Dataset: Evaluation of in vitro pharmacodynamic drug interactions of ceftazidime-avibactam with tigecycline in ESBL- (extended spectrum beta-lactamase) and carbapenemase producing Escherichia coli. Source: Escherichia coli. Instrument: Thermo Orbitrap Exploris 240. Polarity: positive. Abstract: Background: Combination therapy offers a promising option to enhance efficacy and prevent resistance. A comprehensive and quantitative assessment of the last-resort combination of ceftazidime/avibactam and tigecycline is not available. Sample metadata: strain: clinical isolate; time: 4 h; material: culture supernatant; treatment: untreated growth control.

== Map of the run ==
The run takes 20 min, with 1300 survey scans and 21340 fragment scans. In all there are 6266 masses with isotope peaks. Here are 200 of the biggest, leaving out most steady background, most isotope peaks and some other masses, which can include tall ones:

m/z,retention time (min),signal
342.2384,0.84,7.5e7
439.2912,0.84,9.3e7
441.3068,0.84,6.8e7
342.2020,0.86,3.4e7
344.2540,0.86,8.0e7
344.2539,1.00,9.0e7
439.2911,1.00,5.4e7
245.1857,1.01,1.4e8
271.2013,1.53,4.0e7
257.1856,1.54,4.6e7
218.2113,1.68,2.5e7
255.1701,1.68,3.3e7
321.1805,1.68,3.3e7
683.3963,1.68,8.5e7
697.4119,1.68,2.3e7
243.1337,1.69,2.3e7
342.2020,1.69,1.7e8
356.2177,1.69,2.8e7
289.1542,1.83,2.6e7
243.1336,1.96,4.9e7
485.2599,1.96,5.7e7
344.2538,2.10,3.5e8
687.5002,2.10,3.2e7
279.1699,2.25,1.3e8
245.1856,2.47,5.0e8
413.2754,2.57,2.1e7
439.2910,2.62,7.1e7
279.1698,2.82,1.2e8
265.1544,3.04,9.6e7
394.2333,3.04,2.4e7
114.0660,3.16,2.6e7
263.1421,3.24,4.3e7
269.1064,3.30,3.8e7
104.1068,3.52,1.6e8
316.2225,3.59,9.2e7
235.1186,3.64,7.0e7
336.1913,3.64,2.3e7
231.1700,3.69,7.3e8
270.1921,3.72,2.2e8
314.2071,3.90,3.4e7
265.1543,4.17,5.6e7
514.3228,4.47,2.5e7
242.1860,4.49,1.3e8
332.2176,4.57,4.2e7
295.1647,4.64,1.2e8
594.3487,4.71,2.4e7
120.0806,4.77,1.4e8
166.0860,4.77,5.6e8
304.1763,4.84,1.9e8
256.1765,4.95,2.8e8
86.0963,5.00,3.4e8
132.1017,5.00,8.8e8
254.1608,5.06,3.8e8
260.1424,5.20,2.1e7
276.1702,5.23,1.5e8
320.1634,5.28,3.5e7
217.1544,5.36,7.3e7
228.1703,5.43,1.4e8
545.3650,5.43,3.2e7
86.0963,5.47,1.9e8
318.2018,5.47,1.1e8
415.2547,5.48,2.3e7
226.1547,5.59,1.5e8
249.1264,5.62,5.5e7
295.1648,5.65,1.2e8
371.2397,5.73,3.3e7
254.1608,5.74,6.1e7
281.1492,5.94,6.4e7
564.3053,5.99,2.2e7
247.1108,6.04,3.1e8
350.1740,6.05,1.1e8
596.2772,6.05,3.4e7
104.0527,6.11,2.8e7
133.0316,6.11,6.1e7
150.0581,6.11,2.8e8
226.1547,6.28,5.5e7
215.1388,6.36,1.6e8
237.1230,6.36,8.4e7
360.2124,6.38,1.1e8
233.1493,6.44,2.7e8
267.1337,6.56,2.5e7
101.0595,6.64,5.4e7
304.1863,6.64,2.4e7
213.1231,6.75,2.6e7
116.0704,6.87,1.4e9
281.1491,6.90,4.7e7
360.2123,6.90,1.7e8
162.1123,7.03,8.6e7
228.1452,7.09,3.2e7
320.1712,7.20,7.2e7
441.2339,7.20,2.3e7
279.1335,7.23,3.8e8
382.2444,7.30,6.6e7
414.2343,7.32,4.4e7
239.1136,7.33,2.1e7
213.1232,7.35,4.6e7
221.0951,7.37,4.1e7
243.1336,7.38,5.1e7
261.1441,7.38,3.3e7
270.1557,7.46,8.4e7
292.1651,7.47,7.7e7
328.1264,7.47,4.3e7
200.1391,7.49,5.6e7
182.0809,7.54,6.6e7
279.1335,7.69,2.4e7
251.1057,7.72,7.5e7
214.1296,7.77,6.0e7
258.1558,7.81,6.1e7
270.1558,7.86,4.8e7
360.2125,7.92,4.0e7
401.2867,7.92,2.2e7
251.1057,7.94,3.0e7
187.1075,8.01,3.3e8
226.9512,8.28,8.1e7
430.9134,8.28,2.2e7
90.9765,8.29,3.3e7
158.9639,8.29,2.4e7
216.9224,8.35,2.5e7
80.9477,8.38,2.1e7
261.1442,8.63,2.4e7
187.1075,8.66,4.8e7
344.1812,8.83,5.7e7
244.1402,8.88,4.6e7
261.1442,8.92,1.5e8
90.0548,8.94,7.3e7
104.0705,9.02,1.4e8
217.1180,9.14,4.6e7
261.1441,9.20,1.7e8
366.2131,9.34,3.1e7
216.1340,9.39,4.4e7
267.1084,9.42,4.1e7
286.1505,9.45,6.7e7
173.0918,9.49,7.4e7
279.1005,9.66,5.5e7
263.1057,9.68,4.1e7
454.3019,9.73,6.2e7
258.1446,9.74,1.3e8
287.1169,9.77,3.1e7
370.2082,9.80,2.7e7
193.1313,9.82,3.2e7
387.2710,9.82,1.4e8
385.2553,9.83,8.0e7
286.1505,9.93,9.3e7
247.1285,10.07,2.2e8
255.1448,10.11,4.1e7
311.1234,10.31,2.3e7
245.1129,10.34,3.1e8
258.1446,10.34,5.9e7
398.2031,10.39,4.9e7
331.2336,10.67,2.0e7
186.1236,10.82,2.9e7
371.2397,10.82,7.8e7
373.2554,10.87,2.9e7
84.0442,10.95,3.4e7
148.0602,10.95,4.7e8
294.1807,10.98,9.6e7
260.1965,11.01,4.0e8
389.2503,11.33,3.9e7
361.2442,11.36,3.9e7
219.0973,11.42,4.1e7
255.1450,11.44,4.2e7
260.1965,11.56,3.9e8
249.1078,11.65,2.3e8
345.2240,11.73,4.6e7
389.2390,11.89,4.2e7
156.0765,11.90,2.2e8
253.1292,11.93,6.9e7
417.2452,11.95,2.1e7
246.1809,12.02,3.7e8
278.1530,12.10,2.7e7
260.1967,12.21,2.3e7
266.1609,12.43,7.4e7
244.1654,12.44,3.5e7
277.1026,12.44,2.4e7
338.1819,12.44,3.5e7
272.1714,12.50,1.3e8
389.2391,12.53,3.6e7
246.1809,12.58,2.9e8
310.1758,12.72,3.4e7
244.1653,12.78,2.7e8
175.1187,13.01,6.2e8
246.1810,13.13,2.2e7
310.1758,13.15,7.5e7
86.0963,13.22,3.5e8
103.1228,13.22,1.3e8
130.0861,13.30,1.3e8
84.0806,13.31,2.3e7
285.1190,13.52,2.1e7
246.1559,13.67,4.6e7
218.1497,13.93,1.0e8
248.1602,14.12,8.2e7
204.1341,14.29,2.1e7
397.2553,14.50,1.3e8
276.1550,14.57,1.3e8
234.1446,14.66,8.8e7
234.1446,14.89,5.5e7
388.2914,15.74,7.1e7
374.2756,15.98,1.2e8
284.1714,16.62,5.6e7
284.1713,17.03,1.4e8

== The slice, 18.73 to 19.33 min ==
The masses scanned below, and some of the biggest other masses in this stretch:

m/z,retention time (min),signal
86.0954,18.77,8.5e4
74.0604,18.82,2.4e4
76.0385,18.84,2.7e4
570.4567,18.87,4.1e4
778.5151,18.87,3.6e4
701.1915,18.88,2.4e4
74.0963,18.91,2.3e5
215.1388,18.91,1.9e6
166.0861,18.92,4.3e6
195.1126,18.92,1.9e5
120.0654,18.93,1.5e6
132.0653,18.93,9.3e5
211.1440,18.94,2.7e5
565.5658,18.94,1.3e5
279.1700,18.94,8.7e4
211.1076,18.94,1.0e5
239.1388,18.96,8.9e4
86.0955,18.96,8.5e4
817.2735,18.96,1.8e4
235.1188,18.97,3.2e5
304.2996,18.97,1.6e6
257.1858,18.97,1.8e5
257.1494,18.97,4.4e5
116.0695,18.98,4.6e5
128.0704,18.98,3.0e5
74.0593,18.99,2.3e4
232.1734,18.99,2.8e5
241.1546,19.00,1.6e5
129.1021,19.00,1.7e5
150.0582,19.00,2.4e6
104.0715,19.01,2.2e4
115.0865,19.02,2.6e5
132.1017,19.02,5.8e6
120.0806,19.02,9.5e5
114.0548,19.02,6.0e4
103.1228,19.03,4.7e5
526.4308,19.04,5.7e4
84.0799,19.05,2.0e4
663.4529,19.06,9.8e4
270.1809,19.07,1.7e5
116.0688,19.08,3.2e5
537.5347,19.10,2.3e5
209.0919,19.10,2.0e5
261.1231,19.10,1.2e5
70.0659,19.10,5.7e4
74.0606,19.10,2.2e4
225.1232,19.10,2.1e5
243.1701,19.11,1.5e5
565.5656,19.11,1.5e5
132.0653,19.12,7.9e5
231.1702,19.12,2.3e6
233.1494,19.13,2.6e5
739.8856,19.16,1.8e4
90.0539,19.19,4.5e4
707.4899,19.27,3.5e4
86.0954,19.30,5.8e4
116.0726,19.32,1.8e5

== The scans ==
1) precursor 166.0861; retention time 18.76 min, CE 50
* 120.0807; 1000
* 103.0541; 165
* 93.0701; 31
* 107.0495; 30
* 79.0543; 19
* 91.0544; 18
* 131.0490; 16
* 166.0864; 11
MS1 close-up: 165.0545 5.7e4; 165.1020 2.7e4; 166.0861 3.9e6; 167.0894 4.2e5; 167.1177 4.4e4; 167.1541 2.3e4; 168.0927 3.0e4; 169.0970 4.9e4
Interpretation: Phenylalanine, C9H11NO2, [M+H]+, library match (level 2). SMILES NC(Cc1ccccc1)C(=O)O.
Peak formulas, by exact mass:
79.0543: C6H7+
91.0544: C7H7+
93.0701: C7H9+
103.0541: C8H7+
107.0495: C7H7O+
120.0807: C8H10N+
131.0490: C9H7O+
166.0864: C9H12NO2+ precursor

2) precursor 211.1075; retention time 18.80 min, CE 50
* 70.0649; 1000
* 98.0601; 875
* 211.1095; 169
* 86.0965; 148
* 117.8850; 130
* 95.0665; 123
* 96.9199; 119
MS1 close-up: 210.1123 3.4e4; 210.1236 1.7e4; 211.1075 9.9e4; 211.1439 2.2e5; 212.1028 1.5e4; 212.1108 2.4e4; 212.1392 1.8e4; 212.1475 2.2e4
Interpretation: Ion formula C10H15N2O3+; adduct and structure open.
Peak formulas, by exact mass:
70.0649: C4H8N+
86.0965: C5H12N+
98.0601: C5H8NO+
211.1095: C10H15N2O3+ precursor
Possible structures for C10H14N2O3 [M+H]+ (probability):
Cyclic-Pro-hyp, O=C1C2CC(O)CN2C(=O)C2CCCN12 (0.11)
none of these (0.89)

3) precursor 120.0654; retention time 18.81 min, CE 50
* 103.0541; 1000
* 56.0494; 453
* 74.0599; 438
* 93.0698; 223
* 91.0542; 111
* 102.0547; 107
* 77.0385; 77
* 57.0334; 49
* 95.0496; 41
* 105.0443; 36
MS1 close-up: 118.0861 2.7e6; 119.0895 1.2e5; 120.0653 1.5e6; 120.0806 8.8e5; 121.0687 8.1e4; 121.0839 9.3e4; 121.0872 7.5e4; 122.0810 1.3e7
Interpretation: Ion formula C4H10NO3+; adduct and structure open.

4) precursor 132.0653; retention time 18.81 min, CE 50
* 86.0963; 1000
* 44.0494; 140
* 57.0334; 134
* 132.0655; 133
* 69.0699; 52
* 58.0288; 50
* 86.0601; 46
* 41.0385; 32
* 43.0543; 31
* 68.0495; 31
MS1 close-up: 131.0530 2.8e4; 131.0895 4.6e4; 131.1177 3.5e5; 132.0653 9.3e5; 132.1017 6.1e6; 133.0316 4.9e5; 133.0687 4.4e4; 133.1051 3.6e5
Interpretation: Ion formula C5H10NO3+; adduct and structure open. Much of the strong signal is not assigned to this ion. The spectrum may be mixed.

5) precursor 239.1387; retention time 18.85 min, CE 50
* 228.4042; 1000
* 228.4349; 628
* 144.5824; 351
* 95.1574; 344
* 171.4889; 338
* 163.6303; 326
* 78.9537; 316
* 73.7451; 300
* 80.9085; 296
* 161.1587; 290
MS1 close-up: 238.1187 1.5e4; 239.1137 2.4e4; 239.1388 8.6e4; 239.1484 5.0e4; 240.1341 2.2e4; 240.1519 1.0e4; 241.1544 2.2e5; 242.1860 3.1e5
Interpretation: Ion formula probably C12H19N2O3+. Much of the strong signal is not assigned to this ion.

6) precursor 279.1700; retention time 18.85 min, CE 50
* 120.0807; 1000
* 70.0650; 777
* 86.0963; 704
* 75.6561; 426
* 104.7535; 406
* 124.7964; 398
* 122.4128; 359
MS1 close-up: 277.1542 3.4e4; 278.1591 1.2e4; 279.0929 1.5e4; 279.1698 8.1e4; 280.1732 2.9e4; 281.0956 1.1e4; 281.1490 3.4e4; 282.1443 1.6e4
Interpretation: Likely formula C15H22N2O3 ([M+H]+, ion C15H23N2O3+). Class: Carboxylic acids and derivatives.
Peak formulas, by exact mass:
70.0650: C4H8N+
86.0963: C5H12N+
120.0807: C8H10N+
Possible structures for C15H22N2O3 [M+H]+ (probability):
H-Leu-Phe-OH, CC(C)CC(N)C(=O)NC(Cc1ccccc1)C(=O)O (0.04)
H-Ile-Phe, CCC(C)C(N)C(=O)NC(Cc1ccccc1)C(=O)O (0.04)
Phenylalanylisoleucine, CCC(C)C(NC(=O)C(N)Cc1ccccc1)C(=O)O (0.04)
H-Phe-Leu-OH, CC(C)CC(NC(=O)C(N)Cc1ccccc1)C(=O)O (0.04)
none of these (0.84)

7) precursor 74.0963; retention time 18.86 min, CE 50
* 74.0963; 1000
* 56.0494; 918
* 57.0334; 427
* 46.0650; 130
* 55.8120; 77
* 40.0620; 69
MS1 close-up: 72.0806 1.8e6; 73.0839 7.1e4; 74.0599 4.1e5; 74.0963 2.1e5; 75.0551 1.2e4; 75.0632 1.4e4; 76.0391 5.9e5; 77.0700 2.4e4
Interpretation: Ion formula probably C4H12N+. The spectrum may be mixed.

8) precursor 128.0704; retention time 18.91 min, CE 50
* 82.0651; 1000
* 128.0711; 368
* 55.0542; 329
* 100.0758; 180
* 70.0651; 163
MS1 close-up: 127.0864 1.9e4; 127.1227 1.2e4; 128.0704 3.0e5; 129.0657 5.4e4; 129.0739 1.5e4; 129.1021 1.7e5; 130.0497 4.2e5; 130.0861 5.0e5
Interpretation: Ion formula C6H10NO2+; adduct and structure open.
Peak formulas, by exact mass:
55.0542: C4H7+
70.0651: C4H8N+
82.0651: C5H8N+
100.0758: C5H10NO+
128.0711: C6H10NO2+ precursor
Possible structures (probability):
O=C(O)C1=NCCCC1 as [M+H]+ (0.31)
Isoguvacine, O=C(O)C1=CCNCC1 as [M+H]+ (0.07)
O=C(O)C1CCC(O)CN1 as [M+H-H2O]+ (0.04)
4-Methylene-proline, C=C1CNC(C(=O)O)C1 as [M+H]+ (0.04)
none of these (0.54)

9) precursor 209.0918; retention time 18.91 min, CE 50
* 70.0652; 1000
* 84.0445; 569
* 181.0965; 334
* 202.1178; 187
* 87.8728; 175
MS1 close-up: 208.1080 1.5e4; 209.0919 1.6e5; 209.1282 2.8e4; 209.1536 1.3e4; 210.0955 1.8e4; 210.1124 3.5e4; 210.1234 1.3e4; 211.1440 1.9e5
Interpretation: Ion formula C10H13N2O3+; adduct and structure open. Class: Carboxylic acids and derivatives.
Peak formulas, by exact mass:
70.0652: C4H8N+
84.0445: C4H6NO+
181.0965: C9H13N2O2+
Possible structures for C10H14N2O4 [M+H-H2O]+ (probability):
PyroGlu-Pro, O=C1CCC(C(=O)N2CCCC2C(=O)O)N1 (0.15)
none of these (0.85)

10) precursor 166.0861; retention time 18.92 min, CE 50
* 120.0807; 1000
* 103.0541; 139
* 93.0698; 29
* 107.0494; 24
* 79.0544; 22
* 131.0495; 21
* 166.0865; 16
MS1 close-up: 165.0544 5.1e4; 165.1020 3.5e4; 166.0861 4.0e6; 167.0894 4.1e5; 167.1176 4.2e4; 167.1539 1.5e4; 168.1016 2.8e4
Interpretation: Neutral formula C9H11NO2 ([M+H]+); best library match Phenylalanine, SMILES NC(Cc1ccccc1)C(=O)O.
Peak formulas, by exact mass:
79.0544: C6H7+
93.0698: C7H9+
103.0541: C8H7+
107.0494: C7H7O+
120.0807: C8H10N+
131.0495: C9H7O+
166.0865: C9H12NO2+ precursor

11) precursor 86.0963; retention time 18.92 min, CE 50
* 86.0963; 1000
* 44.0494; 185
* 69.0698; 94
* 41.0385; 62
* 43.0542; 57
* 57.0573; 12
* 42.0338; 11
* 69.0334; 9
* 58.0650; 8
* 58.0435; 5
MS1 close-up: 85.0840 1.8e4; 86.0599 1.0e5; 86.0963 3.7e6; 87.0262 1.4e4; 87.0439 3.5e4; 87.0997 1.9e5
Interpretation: Ion formula C5H12N+; adduct and structure open. Possibly formed in the source.
Peak formulas, by exact mass:
41.0385: C3H5+
42.0338: C2H4N+
43.0542: C3H7+
44.0494: C2H6N+
58.0650: C3H8N+
69.0698: C5H9+
86.0963: C5H12N+ precursor

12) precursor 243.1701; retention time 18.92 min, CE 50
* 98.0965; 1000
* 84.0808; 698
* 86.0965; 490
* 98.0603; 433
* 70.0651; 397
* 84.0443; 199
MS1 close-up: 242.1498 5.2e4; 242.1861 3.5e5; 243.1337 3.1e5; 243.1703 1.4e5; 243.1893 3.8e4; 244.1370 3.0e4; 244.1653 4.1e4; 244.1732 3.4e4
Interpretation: Ion formula C12H23N2O3+; adduct and structure open.
Peak formulas, by exact mass:
70.0651: C4H8N+
84.0443: C4H6NO+
84.0808: C5H10N+
86.0965: C5H12N+
98.0603: C5H8NO+
98.0965: C6H12N+

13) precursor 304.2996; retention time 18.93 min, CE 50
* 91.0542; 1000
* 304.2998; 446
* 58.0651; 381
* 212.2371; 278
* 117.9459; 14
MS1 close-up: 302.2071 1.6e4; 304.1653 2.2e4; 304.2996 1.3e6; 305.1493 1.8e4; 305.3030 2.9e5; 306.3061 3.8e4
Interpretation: Benzododecinium, CCCCCCCCCCCC[N+](C)(C)Cc1ccccc1 or a close isomer (C21H38N, [M]+). Class: Benzene and substituted derivatives.
Peak formulas, by exact mass:
58.0651: C3H8N+
91.0542: C7H7+
212.2371: C14H30N+
304.2998: C21H38N+ precursor

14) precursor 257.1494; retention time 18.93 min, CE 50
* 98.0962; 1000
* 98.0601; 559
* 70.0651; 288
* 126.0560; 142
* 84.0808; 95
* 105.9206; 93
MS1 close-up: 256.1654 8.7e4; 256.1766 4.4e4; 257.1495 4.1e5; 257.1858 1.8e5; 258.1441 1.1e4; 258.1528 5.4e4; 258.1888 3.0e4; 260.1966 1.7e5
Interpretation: Likely formula C12H20N2O4 ([M+H]+, ion C12H21N2O4+).
Peak formulas, by exact mass:
70.0651: C4H8N+
84.0808: C5H10N+
98.0601: C5H8NO+
98.0962: C6H12N+
Possible structures for C12H20N2O4 [M+H]+ (probability):
CCC(C)C(NC(=O)CN1CCCC1=O)C(=O)O (0.10)
CC(C)CC(NC(=O)C1CCCN1C=O)C(=O)O (in silico) (0.06)
CCC(C)C(NC(=O)C1CCCN1C=O)C(=O)O (in silico) (0.05)
CC(C)CC(NC(=O)CN1CCCC1=O)C(=O)O (0.03)
none of these (0.76)

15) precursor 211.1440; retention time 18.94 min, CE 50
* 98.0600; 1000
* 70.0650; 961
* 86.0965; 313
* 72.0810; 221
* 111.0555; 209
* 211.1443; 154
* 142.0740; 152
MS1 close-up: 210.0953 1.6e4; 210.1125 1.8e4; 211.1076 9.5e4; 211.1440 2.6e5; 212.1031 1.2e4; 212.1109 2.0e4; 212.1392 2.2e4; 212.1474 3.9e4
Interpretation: Ion formula C11H19N2O2+; adduct and structure open. Class: Carboxylic acids and derivatives.
Peak formulas, by exact mass:
70.0650: C4H8N+
72.0810: C4H10N+
86.0965: C5H12N+
98.0600: C5H8NO+
111.0555: C5H7N2O+
211.1443: C11H19N2O2+ precursor

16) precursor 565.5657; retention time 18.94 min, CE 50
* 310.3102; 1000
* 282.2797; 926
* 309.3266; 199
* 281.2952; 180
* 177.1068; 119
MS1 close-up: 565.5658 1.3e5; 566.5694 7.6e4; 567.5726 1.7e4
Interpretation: Likely formula C36H72N2O2 ([M+H]+, ion C36H73N2O2+).
Peak formulas, by exact mass:
281.2952: C18H37N2+
282.2797: C18H36NO+
309.3266: C20H41N2+
310.3102: C20H40NO+
Possible structures for C36H72N2O2 [M+H]+ (probability):
N-[2-(hexadecanoylamino)ethyl]octadecanamide, CCCCCCCCCCCCCCCCCC(=O)NCCNC(=O)CCCCCCCCCCCCCCC (0.56)
none of these (0.44)

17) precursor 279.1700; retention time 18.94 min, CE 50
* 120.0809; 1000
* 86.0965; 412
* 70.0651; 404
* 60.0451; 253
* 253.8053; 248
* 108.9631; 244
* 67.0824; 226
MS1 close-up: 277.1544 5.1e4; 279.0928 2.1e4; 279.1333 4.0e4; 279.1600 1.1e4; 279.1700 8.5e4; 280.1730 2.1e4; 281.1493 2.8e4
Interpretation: Likely formula C15H22N2O3 ([M+H]+, ion C15H23N2O3+). Class: Carboxylic acids and derivatives.
Peak formulas, by exact mass:
60.0451: C2H6NO+
70.0651: C4H8N+
86.0965: C5H12N+
120.0809: C8H10N+

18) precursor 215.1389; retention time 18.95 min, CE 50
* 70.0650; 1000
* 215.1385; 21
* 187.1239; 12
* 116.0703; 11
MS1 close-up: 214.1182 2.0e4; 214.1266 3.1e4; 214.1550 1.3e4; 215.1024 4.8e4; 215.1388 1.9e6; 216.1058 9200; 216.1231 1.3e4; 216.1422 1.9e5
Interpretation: Likely formula C10H18N2O3 ([M+H]+, ion C10H19N2O3+). Class: Carboxylic acids and derivatives.
Peak formulas, by exact mass:
70.0650: C4H8N+
215.1385: C10H19N2O3+ precursor
Possible structures for C10H18N2O3 [M+H]+ (probability):
H-Pro-Val-OH, CC(C)C(NC(=O)C1CCCN1)C(=O)O (0.12)
none of these (0.88)

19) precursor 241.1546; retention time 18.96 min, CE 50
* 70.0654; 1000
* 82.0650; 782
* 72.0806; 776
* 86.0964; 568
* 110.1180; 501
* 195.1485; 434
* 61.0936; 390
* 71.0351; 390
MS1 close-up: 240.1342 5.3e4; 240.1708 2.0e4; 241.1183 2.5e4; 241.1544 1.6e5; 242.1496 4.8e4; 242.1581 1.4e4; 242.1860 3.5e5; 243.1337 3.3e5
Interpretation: Ion formula C12H21N2O3+; adduct and structure open. Class: Carboxylic acids and derivatives.
Peak formulas, by exact mass:
70.0654: C4H8N+
72.0806: C4H10N+
82.0650: C5H8N+
86.0964: C5H12N+
195.1485: C11H19N2O+

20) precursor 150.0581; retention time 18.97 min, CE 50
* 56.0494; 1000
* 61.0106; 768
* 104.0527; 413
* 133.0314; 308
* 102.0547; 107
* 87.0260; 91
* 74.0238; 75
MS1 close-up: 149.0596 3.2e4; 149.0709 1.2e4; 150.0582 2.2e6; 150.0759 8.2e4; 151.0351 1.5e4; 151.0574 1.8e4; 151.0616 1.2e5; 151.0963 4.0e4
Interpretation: Level 2: Methionine | C5H11NO2S | [M+H]+ | CSCCC(N)C(=O)O.
Peak formulas, by exact mass:
56.0494: C3H6N+
61.0106: C2H5S+
74.0238: C2H4NO2+
87.0260: C4H7S+
102.0547: C4H8NO2+
104.0527: C4H10NS+
133.0314: C5H9O2S+

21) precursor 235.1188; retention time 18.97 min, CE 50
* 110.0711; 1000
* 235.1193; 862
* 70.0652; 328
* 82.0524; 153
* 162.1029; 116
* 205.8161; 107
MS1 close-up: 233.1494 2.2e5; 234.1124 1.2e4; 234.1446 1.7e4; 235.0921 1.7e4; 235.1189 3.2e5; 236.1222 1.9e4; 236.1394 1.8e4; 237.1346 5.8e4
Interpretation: Ion formula C11H15N4O2+; adduct and structure open. Class: Carboxylic acids and derivatives.
Peak formulas, by exact mass:
70.0652: C4H8N+
110.0711: C5H8N3+
162.1029: C9H12N3+
235.1193: C11H15N4O2+ precursor

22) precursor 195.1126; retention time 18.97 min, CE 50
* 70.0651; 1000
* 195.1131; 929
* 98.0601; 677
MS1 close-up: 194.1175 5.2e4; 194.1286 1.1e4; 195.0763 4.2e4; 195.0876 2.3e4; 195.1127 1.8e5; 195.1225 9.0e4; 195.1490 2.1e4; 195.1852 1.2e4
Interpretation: Ion formula C10H15N2O2+; adduct and structure open.
Peak formulas, by exact mass:
70.0651: C4H8N+
98.0601: C5H8NO+
195.1131: C10H15N2O2+ precursor

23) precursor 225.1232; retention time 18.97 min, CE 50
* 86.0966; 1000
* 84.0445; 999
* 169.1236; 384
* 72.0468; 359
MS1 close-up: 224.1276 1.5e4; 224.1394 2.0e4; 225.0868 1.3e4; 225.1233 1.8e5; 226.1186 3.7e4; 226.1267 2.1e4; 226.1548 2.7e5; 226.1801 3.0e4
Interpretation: Ion formula C11H17N2O3+; adduct and structure open.
Peak formulas, by exact mass:
84.0445: C4H6NO+
86.0966: C5H12N+
Possible structures for C11H18N2O4 [M+H-H2O]+ (probability):
Pyroglutamylleucine, CC(C)CC(NC(=O)C1CCC(=O)N1)C(=O)O (0.15)
none of these (0.85)

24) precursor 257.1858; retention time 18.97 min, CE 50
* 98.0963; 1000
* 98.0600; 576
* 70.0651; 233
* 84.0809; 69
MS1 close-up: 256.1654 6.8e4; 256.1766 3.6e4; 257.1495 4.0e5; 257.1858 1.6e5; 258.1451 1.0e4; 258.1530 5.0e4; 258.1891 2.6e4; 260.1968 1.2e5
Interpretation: Ion formula C13H25N2O3+; adduct and structure open.
Peak formulas, by exact mass:
70.0651: C4H8N+
84.0809: C5H10N+
98.0600: C5H8NO+
98.0963: C6H12N+

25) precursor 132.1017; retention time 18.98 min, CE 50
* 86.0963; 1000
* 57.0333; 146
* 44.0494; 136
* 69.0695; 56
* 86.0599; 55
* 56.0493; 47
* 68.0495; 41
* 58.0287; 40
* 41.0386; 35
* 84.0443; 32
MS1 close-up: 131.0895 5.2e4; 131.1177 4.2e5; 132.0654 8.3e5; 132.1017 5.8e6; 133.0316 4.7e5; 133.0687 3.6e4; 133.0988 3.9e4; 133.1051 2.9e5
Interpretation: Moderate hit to Leucine, CC(C)CC(N)C(=O)O; C6H13NO2 as [M+H]+. The formula is firmer than the structure. Alternative with the same formula: Norleucine (CCCCC(N)C(=O)O). Compound class: Carboxylic acids and derivatives.
Peak formulas, by exact mass:
41.0386: C3H5+
44.0494: C2H6N+
69.0695: C5H9+
86.0963: C5H12N+

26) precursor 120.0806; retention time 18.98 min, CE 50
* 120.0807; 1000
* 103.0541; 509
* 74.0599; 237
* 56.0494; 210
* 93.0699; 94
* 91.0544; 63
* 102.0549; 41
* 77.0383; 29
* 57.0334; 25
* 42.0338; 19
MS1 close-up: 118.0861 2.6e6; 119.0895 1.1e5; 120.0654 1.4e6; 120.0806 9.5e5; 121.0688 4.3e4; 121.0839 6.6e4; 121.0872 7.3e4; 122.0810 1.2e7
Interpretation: Ion formula C8H10N+; adduct and structure open. Possibly formed in the source.
Peak formulas, by exact mass:
56.0494: C3H6N+
77.0383: C6H5+
91.0544: C7H7+
93.0699: C7H9+
103.0541: C8H7+
120.0807: C8H10N+ precursor

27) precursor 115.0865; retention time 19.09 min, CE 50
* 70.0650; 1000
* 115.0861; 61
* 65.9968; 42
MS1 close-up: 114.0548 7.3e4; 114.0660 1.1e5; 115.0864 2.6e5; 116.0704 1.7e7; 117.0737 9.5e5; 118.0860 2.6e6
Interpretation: Ion formula C5H11N2O+; adduct and structure open. Class: Carboxylic acids and derivatives. This scan alone may not settle the call.
Peak formulas, by exact mass:
70.0650: C4H8N+
115.0861: C5H11N2O+ precursor

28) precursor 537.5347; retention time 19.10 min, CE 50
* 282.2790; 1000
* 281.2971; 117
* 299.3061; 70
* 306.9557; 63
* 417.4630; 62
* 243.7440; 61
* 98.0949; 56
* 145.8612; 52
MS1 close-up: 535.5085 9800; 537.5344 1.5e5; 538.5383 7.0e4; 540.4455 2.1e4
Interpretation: Tentatively N-[2-(hexadecanoylamino)ethyl]hexadecanamide, CCCCCCCCCCCCCCCC(=O)NCCNC(=O)CCCCCCCCCCCCCCC or a related isomer (C34H68N2O2, [M+H]+). Class: Fatty Acyls. This scan alone may not settle the call.
Peak formulas, by exact mass:
282.2790: C18H36NO+
299.3061: C18H39N2O+

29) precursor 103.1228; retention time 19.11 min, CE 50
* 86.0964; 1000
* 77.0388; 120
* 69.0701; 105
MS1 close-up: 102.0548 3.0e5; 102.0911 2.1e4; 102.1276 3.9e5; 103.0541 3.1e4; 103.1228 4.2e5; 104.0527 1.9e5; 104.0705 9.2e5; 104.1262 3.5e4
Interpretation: Likely Cadaverine, NCCCCCN (C5H14N2, [M+H]+). Class: Organonitrogen compounds.
Peak formulas, by exact mass:
86.0964: C5H12N+
Possible structures for C5H14N2 [M+H]+ (probability):
Cadaverine, NCCCCCN (0.86)
none of these (0.14)

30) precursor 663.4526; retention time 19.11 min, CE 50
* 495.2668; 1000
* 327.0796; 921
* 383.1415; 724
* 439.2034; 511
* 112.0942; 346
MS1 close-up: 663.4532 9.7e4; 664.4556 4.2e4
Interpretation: Ion formula C42H64O4P+; adduct and structure open.

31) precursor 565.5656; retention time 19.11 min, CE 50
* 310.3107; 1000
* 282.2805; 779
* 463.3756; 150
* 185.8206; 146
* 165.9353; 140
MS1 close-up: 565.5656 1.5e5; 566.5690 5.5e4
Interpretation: Ion formula probably C36H73N2O2+.

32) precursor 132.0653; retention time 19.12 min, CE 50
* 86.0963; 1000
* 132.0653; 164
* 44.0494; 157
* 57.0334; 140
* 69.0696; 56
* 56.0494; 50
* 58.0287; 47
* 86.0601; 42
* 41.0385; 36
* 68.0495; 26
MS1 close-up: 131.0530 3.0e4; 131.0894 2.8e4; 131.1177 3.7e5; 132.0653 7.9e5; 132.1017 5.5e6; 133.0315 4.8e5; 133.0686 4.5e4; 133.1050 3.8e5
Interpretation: Ion formula C5H10NO3+; adduct and structure open. Much of the strong signal is not assigned to this ion. The spectrum may be mixed.

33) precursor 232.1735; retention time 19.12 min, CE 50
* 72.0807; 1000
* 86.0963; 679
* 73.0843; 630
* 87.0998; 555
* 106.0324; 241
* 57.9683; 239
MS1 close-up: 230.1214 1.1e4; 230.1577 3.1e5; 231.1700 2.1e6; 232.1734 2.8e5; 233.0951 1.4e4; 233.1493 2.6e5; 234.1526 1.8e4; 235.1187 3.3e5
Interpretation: Tentatively ValylIsoleucine, CCC(C)C(NC(=O)C(N)C(C)C)C(=O)O or a related isomer (C11H22N2O3, [M+H]+). Class: Carboxylic acids and derivatives. The selected precursor is its M+1 isotope peak.

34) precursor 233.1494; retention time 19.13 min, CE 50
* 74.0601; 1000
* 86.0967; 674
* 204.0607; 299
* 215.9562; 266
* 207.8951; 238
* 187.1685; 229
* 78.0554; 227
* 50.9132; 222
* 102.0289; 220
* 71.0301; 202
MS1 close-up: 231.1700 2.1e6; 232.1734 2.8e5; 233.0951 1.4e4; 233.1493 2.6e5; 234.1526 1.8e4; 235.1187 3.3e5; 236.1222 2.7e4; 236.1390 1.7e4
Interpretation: Ion formula probably C10H21N2O4+. Class: Carboxylic acids and derivatives.
Peak formulas, by exact mass:
74.0601: C3H8NO+
78.0554: C2H8NO2+
86.0967: C5H12N+

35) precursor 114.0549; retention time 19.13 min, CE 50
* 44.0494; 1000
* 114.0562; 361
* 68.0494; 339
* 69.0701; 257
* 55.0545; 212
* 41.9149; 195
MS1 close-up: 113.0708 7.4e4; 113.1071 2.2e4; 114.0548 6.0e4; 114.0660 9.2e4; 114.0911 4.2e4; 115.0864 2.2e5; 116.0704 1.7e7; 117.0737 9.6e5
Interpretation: Likely formula C5H7NO2 ([M+H]+, ion C5H8NO2+). The spectrum may be mixed.
Peak formulas, by exact mass:
44.0494: C2H6N+
55.0545: C4H7+
68.0494: C4H6N+
114.0562: C5H8NO2+ precursor
Possible structures for C5H7NO2 [M+H]+ (probability):
2,5-Dihydro-1H-pyrrole-2-carboxylic acid, O=C(O)C1C=CCN1 (0.07)
Propargylglycine, C#CCC(N)C(=O)O (0.04)
4-methylideneazetidine-2-carboxylic acid, C=C1CC(C(=O)O)N1 (0.03)
none of these (0.86)

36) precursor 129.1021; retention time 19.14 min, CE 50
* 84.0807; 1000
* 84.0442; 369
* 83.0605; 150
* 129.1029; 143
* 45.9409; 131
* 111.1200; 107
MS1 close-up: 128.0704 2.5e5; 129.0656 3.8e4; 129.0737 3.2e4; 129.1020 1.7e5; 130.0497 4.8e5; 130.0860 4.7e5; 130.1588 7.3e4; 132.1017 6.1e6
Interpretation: Likely formula C6H12N2O ([M+H]+, ion C6H13N2O+).
Peak formulas, by exact mass:
83.0605: C4H7N2+
84.0442: C4H6NO+
84.0807: C5H10N+
129.1029: C6H13N2O+ precursor
Possible structures for C6H12N2O [M+H]+ (probability):
NC1CCCCNC1=O (0.18)
none of these (0.82)

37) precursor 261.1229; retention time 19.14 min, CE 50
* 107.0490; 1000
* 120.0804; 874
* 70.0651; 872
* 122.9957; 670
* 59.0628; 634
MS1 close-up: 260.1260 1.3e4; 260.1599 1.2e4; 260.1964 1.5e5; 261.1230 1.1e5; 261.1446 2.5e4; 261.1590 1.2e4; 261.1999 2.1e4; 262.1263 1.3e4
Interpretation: Tentatively cyclo(tyrosyl-prolyl), O=C1NC(Cc2ccc(O)cc2)C(=O)N2CCCC12 or a related isomer (C14H16N2O3, [M+H]+).
Peak formulas, by exact mass:
70.0651: C4H8N+
107.0490: C7H7O+
120.0804: C8H10N+
Possible structures for C14H16N2O3 [M+H]+ (probability):
cyclo(tyrosyl-prolyl), O=C1NC(Cc2ccc(O)cc2)C(=O)N2CCCC12 (0.48)
none of these (0.52)

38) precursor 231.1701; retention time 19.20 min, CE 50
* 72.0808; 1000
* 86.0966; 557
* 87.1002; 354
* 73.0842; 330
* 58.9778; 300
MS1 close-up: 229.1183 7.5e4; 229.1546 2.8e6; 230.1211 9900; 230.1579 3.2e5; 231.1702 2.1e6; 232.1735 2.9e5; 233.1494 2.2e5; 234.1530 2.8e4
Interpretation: Likely formula C11H22N2O3 ([M+H]+, ion C11H23N2O3+).
Peak formulas, by exact mass:
72.0808: C4H10N+
86.0966: C5H12N+
Possible structures for C11H22N2O3 [M+H]+ (probability):
Valylleucine, CC(C)CC(NC(=O)C(N)C(C)C)C(=O)O (0.15)
ValylIsoleucine, CCC(C)C(NC(=O)C(N)C(C)C)C(=O)O (0.06)
none of these (0.79)

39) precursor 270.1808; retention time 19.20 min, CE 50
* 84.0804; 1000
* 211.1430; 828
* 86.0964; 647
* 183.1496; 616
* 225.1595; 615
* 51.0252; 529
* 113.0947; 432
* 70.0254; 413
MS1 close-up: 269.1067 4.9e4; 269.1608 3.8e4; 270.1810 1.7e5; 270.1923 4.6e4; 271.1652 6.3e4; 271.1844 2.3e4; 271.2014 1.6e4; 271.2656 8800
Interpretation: Ion formula C13H24N3O3+; adduct and structure open. Class: Carboxylic acids and derivatives. This scan alone may not settle the call.
Peak formulas, by exact mass:
84.0804: C5H10N+
86.0964: C5H12N+
183.1496: C10H19N2O+
211.1430: C11H19N2O2+
225.1595: C12H21N2O2+

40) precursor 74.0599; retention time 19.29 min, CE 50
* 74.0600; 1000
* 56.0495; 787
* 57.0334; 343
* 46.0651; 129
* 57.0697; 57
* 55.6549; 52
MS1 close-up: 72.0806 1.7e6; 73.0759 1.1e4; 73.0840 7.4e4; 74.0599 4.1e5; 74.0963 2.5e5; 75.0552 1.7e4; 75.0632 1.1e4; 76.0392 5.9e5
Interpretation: Likely formula C3H7NO ([M+H]+, ion C3H8NO+).
Peak formulas, by exact mass:
46.0651: C2H8N+
56.0495: C3H6N+
57.0334: C3H5O+
74.0600: C3H8NO+ precursor
Possible structures for C3H7NO [M+H]+ (probability):
Aminoacetone, CC(=O)CN (0.39)
Propanamide, CCC(N)=O (0.09)
2-aminoprop-2-en-1-ol, C=C(N)CO (0.03)
none of these (0.49)

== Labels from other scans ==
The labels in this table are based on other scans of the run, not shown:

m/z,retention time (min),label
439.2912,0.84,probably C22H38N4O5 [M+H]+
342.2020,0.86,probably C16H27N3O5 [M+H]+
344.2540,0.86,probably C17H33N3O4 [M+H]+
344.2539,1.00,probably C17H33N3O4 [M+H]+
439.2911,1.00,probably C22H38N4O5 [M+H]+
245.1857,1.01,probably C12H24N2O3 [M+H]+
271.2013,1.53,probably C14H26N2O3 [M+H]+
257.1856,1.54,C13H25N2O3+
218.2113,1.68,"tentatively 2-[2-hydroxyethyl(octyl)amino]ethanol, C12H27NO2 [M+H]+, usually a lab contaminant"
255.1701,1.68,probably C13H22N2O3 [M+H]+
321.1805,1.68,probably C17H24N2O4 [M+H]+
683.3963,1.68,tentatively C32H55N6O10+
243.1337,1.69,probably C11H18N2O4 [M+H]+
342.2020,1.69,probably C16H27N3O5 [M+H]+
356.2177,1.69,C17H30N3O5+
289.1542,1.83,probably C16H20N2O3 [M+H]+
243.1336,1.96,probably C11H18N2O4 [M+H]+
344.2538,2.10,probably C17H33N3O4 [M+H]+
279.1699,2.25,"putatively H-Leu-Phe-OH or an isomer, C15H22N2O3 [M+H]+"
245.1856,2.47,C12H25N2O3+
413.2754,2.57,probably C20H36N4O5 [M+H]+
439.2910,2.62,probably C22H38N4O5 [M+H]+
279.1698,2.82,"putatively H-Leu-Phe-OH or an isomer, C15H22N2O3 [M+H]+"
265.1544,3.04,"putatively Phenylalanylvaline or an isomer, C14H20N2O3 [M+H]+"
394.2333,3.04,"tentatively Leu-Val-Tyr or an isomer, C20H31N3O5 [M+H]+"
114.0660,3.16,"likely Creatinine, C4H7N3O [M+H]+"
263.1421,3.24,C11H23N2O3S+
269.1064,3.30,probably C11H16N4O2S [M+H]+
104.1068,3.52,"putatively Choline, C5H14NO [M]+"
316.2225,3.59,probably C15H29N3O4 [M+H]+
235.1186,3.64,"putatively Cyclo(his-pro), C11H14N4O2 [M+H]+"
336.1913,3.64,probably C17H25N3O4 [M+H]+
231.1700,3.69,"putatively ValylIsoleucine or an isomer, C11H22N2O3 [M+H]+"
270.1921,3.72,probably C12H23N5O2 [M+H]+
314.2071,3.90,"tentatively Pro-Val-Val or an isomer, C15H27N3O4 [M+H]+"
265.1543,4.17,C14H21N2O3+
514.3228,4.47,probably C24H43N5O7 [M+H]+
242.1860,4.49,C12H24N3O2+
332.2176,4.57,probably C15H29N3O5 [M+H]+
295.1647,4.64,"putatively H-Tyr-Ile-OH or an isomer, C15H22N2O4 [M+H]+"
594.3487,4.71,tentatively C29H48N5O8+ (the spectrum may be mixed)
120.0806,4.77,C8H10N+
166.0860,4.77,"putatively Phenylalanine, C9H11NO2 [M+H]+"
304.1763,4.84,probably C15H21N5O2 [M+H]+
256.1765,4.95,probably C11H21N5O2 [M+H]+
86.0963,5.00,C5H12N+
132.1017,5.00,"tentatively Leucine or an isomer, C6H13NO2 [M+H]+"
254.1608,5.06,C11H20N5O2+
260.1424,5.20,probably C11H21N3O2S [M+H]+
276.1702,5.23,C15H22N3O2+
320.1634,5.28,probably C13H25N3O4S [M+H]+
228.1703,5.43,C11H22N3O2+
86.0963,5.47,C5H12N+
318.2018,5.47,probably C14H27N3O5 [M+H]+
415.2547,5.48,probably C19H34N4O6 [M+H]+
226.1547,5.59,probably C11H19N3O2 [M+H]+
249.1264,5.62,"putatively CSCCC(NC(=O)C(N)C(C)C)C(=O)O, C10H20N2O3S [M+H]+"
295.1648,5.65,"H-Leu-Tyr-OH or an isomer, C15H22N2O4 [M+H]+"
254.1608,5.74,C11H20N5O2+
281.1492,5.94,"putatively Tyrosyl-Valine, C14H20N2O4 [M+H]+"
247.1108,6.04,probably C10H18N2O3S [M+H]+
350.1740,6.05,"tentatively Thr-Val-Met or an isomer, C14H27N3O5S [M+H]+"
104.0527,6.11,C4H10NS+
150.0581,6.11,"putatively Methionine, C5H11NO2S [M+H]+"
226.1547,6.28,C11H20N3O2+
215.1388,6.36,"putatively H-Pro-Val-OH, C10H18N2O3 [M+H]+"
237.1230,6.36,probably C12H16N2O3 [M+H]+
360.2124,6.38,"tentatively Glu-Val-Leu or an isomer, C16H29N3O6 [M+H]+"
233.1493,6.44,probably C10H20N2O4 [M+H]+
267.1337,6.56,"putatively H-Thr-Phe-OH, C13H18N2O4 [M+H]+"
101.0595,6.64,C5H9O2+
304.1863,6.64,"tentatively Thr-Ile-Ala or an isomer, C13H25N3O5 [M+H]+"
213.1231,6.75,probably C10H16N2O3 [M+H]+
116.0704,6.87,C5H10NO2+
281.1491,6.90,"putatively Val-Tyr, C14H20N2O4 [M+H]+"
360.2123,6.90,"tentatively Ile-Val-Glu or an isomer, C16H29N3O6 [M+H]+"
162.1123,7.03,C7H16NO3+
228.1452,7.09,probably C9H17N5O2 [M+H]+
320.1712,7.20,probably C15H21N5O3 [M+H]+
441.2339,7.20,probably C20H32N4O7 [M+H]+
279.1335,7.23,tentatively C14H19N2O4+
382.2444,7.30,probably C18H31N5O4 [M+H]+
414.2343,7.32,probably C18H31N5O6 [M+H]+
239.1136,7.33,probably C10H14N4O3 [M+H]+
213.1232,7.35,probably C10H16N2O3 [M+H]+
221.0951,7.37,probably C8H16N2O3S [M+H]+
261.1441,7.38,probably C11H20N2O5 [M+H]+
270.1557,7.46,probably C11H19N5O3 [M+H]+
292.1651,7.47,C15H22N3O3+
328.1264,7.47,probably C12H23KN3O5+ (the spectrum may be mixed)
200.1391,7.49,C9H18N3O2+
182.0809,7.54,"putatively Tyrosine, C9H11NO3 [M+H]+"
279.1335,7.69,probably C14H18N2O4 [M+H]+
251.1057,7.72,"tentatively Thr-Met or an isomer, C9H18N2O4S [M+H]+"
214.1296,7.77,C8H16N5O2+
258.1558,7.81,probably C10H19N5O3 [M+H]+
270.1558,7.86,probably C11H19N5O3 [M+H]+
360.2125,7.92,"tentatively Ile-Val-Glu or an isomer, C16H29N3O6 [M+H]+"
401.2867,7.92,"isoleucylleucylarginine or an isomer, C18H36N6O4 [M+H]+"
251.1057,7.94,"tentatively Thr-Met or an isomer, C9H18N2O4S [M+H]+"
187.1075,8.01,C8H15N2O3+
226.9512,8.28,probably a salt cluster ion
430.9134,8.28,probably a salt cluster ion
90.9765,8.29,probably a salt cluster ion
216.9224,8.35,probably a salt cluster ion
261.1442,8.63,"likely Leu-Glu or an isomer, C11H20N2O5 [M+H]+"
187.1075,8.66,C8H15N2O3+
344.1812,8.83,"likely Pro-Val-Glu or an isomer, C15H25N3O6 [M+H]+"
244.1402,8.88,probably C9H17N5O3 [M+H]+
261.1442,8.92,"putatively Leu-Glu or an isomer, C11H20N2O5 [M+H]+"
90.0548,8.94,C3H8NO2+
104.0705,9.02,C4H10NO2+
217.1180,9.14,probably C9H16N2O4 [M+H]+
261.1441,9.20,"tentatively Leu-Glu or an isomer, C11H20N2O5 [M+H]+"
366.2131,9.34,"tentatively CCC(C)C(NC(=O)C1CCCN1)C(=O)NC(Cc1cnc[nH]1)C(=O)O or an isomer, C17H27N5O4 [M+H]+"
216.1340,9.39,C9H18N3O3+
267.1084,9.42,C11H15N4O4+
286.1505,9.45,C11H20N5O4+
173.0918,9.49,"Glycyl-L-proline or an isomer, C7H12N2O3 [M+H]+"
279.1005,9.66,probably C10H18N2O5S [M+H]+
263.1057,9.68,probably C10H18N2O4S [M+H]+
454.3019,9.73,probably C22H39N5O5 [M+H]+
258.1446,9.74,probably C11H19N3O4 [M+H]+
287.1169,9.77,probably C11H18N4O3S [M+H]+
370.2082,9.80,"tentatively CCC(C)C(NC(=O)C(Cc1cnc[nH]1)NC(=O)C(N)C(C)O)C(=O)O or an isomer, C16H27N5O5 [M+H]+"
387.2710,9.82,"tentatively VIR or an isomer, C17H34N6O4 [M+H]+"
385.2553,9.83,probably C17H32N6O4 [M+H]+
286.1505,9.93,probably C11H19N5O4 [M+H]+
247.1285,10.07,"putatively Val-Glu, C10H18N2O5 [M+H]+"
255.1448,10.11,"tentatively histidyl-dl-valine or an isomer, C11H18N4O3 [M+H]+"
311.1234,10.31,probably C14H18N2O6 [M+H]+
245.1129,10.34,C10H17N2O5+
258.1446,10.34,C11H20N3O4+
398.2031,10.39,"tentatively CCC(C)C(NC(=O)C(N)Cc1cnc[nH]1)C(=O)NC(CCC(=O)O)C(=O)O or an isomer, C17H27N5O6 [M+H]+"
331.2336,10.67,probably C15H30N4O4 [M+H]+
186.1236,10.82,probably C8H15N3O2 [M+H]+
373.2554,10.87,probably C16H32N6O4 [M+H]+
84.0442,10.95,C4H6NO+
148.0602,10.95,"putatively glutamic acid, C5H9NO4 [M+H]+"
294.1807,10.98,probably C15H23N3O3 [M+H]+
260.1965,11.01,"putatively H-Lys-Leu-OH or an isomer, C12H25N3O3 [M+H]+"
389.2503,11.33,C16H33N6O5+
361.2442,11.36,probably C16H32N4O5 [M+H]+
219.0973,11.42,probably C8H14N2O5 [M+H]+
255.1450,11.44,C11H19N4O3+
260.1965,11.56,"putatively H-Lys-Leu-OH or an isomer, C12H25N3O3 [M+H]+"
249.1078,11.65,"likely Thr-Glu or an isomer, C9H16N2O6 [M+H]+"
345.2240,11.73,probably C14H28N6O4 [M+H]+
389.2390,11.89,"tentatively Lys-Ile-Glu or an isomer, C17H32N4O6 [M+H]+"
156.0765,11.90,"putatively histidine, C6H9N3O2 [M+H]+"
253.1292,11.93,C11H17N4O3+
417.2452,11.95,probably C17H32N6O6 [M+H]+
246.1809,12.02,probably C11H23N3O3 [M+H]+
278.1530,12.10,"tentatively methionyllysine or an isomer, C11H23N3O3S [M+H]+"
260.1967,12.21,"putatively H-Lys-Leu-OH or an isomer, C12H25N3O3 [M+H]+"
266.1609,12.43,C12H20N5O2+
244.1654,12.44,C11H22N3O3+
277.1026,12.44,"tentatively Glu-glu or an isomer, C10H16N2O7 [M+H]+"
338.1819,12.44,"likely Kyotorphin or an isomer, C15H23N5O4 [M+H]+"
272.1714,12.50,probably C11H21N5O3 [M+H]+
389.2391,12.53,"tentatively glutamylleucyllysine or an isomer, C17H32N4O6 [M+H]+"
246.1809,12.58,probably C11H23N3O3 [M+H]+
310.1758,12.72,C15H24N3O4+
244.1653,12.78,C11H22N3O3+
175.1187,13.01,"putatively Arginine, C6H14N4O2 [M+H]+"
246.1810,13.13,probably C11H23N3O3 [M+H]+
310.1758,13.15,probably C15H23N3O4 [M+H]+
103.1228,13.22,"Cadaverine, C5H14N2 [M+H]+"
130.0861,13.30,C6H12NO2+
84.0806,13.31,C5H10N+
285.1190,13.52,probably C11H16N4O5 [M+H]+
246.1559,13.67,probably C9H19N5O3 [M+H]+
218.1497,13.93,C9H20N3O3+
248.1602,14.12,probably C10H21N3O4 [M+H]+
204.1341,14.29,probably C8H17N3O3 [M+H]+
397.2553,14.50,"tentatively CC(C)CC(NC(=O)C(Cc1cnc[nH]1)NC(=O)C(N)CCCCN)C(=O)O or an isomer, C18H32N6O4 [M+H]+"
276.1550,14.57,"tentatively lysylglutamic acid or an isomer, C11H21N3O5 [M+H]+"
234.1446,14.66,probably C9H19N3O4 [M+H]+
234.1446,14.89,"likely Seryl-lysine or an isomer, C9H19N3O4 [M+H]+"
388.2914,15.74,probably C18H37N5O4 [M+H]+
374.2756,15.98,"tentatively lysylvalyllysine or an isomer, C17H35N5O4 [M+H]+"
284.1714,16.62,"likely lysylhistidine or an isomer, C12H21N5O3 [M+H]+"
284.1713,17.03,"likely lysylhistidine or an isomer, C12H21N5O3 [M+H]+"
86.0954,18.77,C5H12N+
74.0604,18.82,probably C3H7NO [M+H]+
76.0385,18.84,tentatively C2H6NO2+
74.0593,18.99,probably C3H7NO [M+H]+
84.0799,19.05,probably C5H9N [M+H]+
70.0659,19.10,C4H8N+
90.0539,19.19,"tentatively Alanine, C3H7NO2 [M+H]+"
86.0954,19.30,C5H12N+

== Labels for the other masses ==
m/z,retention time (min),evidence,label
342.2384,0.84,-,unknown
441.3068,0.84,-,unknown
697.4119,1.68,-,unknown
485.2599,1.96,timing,probably [2M+H]+ of the molecule that gives 243.1336 (C11H18N2O4)
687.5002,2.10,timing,probably [2M+H]+ of the molecule that gives 344.2538 (C17H33N3O4)
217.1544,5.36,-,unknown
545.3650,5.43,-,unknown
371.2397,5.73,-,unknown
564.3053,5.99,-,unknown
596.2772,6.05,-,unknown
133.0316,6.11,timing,probably [M+H-NH3]+ of the molecule that gives 150.0581 (putatively Methionine)
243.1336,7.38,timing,probably [M+H-H2O]+ of the molecule that gives 261.1441 (C11H20N2O5)
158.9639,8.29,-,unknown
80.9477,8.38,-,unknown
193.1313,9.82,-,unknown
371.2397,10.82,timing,probably [2M+H]+ of the molecule that gives 186.1236 (C8H15N3O2)
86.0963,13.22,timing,probably [M+H-NH3]+ of the molecule that gives 103.1228 (Cadaverine)
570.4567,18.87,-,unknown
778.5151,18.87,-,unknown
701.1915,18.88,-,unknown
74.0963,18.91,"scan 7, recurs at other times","tentatively C4H12N+ (the spectrum may be mixed) (perhaps background, or a peak's tail)"
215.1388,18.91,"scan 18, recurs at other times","probably C10H18N2O3 [M+H]+ (perhaps background, or a peak's tail)"
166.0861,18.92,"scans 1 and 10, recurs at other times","putatively Phenylalanine, C9H11NO2 [M+H]+ (perhaps background, or a peak's tail)"
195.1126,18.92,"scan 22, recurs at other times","C10H15N2O2+ (perhaps background, or a peak's tail)"
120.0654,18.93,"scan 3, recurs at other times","probably C4H10NO3+ (perhaps background, or a peak's tail)"
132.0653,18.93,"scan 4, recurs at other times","probably C5H10NO3+ (the spectrum may be mixed) (perhaps background, or a peak's tail)"
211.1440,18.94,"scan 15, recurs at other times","C11H19N2O2+ (perhaps background, or a peak's tail)"
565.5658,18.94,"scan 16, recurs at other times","probably C36H72N2O2 [M+H]+ (perhaps background, or a peak's tail)"
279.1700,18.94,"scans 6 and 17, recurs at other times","probably C15H22N2O3 [M+H]+ (perhaps background, or a peak's tail)"
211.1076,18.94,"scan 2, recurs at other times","C10H15N2O3+ (perhaps background, or a peak's tail)"
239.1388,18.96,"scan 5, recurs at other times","tentatively C12H19N2O3+ (the spectrum may be mixed) (perhaps background, or a peak's tail)"
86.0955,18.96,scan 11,C5H12N+
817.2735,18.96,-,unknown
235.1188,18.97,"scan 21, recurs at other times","C11H15N4O2+ (perhaps background, or a peak's tail)"
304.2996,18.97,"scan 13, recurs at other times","Benzododecinium or an isomer, C21H38N [M]+, usually a lab contaminant (perhaps background, or a peak's tail)"
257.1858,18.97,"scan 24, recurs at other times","C13H25N2O3+ (perhaps background, or a peak's tail)"
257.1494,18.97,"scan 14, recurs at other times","probably C12H20N2O4 [M+H]+ (perhaps background, or a peak's tail)"
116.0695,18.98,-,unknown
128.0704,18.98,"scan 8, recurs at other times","C6H10NO2+ (perhaps background, or a peak's tail)"
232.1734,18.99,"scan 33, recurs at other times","perhaps an isotope peak of C11H23N2O3+ (perhaps background, or a peak's tail)"
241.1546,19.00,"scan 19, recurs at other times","C12H21N2O3+ (perhaps background, or a peak's tail)"
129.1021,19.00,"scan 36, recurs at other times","probably C6H12N2O [M+H]+ (perhaps background, or a peak's tail)"
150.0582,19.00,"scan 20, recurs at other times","putatively Methionine, C5H11NO2S [M+H]+ (perhaps background, or a peak's tail)"
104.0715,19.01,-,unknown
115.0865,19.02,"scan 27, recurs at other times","probably C5H11N2O+ (perhaps background, or a peak's tail)"
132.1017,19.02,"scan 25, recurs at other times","tentatively Leucine or an isomer, C6H13NO2 [M+H]+ (perhaps background, or a peak's tail)"
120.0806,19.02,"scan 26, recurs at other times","C8H10N+ (perhaps background, or a peak's tail)"
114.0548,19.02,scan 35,probably C5H7NO2 [M+H]+ (the spectrum may be mixed)
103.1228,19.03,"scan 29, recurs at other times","likely Cadaverine, C5H14N2 [M+H]+ (perhaps background, or a peak's tail)"
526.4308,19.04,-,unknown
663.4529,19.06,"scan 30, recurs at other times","probably C42H64O4P+ (perhaps background, or a peak's tail)"
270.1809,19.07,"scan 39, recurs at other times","probably C13H24N3O3+ (perhaps background, or a peak's tail)"
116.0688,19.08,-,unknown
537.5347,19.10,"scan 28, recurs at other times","tentatively N-[2-(hexadecanoylamino)ethyl]hexadecanamide or an isomer, C34H68N2O2 [M+H]+, usually a lab contaminant (perhaps background, or a peak's tail)"
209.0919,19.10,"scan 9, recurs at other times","C10H13N2O3+ (perhaps background, or a peak's tail)"
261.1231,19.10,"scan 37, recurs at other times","tentatively cyclo(tyrosyl-prolyl) or an isomer, C14H16N2O3 [M+H]+ (perhaps background, or a peak's tail)"
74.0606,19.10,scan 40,probably C3H7NO [M+H]+
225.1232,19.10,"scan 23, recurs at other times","C11H17N2O3+ (perhaps background, or a peak's tail)"
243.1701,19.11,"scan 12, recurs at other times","C12H23N2O3+ (perhaps background, or a peak's tail)"
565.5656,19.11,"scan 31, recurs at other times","tentatively C36H73N2O2+ (perhaps background, or a peak's tail)"
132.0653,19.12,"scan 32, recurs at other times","probably C5H10NO3+ (the spectrum may be mixed) (perhaps background, or a peak's tail)"
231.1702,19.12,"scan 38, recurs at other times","probably C11H22N2O3 [M+H]+ (perhaps background, or a peak's tail)"
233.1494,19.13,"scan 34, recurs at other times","tentatively C10H21N2O4+ (perhaps background, or a peak's tail)"
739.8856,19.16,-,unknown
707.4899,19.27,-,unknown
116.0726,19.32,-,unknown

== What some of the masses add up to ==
- At 1.96 min, 2 masses probably come from one molecule, C11H18N2O4: 243.1336 [M+H]+ and 485.2599 [2M+H]+.
- At 2.10 min, 2 masses probably come from one molecule, C17H33N3O4: 344.2538 [M+H]+ and 687.5002 [2M+H]+.
- At 6.11 min, 2 masses probably come from one molecule, putatively Methionine (C5H11NO2S): 150.0581 [M+H]+ and 133.0316 [M+H-NH3]+.
- At 7.38 min, 2 masses probably come from one molecule, C11H20N2O5: 261.1441 [M+H]+ and 243.1336 [M+H-H2O]+.
- At 10.82 min, 2 masses probably come from one molecule, C8H15N3O2: 186.1236 [M+H]+ and 371.2397 [2M+H]+.
- At 13.22 min, 2 masses probably come from one molecule, Cadaverine (C5H14N2): 103.1228 [M+H]+ and 86.0963 [M+H-NH3]+.